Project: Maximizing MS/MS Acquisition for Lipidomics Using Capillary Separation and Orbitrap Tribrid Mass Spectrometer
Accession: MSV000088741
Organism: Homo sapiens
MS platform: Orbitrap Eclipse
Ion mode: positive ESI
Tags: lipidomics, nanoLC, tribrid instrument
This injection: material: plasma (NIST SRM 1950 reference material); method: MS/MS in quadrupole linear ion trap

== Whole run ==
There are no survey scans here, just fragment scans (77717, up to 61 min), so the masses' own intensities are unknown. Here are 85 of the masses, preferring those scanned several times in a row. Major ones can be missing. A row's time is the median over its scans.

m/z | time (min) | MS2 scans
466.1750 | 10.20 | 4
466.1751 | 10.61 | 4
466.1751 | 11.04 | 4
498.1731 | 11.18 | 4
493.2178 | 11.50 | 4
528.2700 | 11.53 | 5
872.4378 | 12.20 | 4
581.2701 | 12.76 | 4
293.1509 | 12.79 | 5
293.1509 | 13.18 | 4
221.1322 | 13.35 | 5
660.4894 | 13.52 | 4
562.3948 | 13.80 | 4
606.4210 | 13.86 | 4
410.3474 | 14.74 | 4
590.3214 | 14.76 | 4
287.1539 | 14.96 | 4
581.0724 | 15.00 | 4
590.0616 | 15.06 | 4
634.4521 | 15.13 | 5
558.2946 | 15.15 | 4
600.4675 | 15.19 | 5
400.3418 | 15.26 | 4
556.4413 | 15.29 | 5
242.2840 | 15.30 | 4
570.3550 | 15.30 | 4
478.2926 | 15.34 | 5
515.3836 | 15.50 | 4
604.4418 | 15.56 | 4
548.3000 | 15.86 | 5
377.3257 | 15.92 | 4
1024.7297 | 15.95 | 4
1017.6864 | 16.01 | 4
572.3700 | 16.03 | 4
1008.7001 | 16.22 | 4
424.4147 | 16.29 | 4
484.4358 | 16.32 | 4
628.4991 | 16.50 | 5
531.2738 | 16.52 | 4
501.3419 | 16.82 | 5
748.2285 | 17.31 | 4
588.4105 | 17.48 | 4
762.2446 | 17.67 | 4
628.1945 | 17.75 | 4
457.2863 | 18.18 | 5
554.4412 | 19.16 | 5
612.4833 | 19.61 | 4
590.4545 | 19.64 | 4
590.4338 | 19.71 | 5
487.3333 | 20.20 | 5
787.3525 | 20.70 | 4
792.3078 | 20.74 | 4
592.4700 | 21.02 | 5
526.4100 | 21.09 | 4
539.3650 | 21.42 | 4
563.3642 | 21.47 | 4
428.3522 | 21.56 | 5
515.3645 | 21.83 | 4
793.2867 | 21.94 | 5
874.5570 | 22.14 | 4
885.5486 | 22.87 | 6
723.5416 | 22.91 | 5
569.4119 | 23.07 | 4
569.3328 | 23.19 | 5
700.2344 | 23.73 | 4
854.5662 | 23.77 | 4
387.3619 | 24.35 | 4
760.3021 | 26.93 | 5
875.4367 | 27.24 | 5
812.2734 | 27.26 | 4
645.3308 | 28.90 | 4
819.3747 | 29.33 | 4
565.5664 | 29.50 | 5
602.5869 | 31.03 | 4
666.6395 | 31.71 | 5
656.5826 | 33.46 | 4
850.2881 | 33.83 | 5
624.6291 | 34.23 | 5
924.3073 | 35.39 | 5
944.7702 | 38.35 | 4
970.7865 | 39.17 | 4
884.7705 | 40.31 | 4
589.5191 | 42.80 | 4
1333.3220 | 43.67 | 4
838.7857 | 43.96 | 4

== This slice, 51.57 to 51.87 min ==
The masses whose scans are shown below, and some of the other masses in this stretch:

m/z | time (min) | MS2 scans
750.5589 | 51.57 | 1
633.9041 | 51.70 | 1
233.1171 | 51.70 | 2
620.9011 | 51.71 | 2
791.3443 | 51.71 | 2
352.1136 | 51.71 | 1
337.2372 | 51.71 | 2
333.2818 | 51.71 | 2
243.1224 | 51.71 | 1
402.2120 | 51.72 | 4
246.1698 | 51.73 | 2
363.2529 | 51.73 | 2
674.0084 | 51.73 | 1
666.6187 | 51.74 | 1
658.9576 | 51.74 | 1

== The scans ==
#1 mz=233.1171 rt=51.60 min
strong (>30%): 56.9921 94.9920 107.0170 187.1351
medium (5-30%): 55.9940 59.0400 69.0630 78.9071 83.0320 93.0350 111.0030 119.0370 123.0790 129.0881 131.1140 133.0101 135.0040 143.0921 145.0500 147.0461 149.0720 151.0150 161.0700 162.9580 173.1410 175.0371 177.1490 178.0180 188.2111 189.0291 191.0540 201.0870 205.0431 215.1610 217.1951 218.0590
Ion formula probably C14H17O3+. A better scan would help confirm this. Some main peaks are unassigned, so the spectrum may be mixed.

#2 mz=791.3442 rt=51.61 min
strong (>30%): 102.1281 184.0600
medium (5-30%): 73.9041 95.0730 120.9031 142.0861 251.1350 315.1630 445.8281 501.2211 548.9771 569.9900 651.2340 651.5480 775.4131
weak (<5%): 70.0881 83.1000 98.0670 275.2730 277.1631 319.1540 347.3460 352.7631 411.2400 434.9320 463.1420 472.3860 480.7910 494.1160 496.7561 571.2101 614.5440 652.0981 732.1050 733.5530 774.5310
No formula scored well. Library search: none.

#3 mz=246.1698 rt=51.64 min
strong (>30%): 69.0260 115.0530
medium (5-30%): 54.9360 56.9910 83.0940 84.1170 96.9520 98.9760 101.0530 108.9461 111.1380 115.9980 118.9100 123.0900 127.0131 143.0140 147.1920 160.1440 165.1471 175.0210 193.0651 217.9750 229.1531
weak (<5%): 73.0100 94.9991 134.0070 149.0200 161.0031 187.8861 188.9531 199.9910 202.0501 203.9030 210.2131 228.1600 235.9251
Ion formula probably C12H24NO4+.
Assigned peaks: 115.0530: C9H7+

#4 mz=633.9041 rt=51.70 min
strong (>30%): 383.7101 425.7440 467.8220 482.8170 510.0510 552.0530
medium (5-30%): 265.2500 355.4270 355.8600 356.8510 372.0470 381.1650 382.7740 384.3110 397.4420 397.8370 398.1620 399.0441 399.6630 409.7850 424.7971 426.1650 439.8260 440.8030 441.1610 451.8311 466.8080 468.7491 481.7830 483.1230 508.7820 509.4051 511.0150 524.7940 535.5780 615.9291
Reads as inorganic or metal-containing ion.

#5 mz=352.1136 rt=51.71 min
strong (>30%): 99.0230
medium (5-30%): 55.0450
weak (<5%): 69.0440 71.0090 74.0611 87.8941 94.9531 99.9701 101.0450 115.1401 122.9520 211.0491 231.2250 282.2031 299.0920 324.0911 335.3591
Formula candidates: C15H18N3O7+ 0.08. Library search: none.

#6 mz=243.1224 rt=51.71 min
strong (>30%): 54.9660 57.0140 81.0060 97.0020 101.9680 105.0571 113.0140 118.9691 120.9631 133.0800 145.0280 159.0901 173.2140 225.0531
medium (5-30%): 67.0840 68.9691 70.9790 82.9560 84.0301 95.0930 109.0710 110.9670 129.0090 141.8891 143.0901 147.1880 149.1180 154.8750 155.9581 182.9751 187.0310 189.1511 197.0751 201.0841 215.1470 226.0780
Ion formula probably C12H19O5+. This ion alone may not settle the call. Some main peaks are unassigned, so the spectrum may be mixed.

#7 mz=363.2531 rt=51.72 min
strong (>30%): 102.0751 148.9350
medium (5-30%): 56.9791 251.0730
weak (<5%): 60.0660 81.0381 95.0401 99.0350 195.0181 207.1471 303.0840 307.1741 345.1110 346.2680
Ion formula C22H35O4+; adduct and structure open. A better scan would help confirm this. Some main peaks are unassigned, so the spectrum may be mixed.

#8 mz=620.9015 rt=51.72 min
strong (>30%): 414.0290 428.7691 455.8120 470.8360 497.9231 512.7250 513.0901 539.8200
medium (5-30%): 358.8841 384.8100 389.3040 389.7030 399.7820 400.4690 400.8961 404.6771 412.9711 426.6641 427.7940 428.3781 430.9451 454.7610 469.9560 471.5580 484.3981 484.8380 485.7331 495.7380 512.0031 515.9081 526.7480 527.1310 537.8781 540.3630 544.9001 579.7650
Reads as inorganic or metal-containing ion.

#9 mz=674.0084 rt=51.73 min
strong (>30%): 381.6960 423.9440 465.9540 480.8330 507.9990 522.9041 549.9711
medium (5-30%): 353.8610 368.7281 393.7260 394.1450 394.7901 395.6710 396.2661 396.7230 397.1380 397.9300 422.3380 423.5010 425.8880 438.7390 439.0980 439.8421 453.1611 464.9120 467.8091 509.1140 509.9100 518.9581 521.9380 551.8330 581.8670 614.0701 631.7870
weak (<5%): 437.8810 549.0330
Reads as inorganic or metal-containing ion.

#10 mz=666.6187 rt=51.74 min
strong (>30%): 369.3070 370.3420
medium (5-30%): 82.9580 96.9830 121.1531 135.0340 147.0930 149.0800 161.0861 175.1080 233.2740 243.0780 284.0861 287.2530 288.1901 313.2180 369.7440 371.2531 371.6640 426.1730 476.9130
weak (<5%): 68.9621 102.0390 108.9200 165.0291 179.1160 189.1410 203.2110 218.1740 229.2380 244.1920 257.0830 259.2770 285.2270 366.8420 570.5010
Ion formula C45H80NO2+; adduct and structure open. A better scan would help confirm this. Some main peaks are unassigned, so the spectrum may be mixed.

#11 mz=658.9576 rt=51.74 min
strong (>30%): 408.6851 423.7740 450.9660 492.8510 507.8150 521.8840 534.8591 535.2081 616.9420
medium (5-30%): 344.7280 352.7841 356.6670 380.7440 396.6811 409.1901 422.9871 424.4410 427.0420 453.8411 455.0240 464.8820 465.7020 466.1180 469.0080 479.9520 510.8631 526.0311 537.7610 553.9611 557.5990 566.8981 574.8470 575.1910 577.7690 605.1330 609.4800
Reads as inorganic or metal-containing ion.

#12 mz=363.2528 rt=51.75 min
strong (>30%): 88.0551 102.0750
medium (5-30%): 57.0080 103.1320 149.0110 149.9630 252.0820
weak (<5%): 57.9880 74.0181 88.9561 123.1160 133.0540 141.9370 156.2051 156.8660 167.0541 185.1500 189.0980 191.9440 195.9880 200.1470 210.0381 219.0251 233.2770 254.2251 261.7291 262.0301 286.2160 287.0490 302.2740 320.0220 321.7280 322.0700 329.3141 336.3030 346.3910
Ion formula C22H35O4+; adduct and structure open. A better scan would help confirm this. Some main peaks are unassigned, so the spectrum may be mixed.

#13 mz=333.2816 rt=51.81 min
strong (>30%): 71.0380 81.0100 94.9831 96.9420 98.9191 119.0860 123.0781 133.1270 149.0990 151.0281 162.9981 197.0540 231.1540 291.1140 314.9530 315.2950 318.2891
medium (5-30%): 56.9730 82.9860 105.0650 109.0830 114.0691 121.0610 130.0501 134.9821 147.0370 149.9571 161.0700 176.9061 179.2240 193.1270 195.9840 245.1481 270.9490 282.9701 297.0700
No formula scored well. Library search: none.

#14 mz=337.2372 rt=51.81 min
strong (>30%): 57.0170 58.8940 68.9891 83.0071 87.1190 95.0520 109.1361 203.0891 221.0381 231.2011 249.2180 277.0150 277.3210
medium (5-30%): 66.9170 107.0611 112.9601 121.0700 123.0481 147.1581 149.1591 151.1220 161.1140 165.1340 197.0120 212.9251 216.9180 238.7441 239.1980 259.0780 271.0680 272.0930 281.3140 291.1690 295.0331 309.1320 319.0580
Ion formula probably C20H33O4+. Some main peaks are unassigned, so the spectrum may be mixed.

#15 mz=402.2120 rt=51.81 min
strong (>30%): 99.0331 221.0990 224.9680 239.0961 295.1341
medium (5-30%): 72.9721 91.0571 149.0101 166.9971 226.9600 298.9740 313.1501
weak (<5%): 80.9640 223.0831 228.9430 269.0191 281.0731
Reads as siloxane background ion. A better scan would help confirm this.

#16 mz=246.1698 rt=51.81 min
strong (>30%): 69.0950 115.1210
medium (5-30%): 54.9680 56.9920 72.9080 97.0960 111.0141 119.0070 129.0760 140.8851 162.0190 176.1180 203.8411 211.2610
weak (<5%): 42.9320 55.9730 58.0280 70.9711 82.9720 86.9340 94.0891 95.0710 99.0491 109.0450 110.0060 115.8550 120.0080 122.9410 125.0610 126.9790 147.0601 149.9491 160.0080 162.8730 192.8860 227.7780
Ion formula probably C12H24NO4+. Some main peaks are unassigned, so the spectrum may be mixed.

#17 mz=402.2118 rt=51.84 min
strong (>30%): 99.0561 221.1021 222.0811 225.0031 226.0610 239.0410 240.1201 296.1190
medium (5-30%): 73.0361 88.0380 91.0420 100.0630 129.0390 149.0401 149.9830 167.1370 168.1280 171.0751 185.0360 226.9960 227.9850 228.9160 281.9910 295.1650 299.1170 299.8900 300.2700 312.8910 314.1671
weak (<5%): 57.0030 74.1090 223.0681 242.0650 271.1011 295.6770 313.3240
Reads as siloxane background ion. A better scan would help confirm this.

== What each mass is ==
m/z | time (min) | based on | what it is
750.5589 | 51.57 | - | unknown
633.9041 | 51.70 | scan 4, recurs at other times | probably an inorganic or metal-containing ion (perhaps background, or a peak's tail)
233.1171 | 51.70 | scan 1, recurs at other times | tentatively C14H17O3+ (the spectrum may be mixed) (perhaps background, or a peak's tail)
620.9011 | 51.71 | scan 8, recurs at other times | probably an inorganic or metal-containing ion (perhaps background, or a peak's tail)
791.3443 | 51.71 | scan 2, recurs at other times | unknown (perhaps background, or a peak's tail)
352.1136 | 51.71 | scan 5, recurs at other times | unknown (perhaps background, or a peak's tail)
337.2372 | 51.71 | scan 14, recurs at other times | tentatively C20H33O4+ (the spectrum may be mixed) (perhaps background, or a peak's tail)
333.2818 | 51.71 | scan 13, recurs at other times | unknown (perhaps background, or a peak's tail)
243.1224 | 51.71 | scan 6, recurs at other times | tentatively C12H19O5+ (the spectrum may be mixed) (perhaps background, or a peak's tail)
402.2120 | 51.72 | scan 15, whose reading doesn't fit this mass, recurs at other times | unknown (perhaps background, or a peak's tail)
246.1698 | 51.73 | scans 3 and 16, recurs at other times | tentatively C12H24NO4+ (perhaps background, or a peak's tail)
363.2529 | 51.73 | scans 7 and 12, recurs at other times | probably C22H35O4+ (the spectrum may be mixed) (perhaps background, or a peak's tail)
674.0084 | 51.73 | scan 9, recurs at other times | probably an inorganic or metal-containing ion (perhaps background, or a peak's tail)
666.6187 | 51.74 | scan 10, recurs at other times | probably C45H80NO2+ (the spectrum may be mixed) (perhaps background, or a peak's tail)
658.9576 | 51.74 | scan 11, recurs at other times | probably an inorganic or metal-containing ion (perhaps background, or a peak's tail)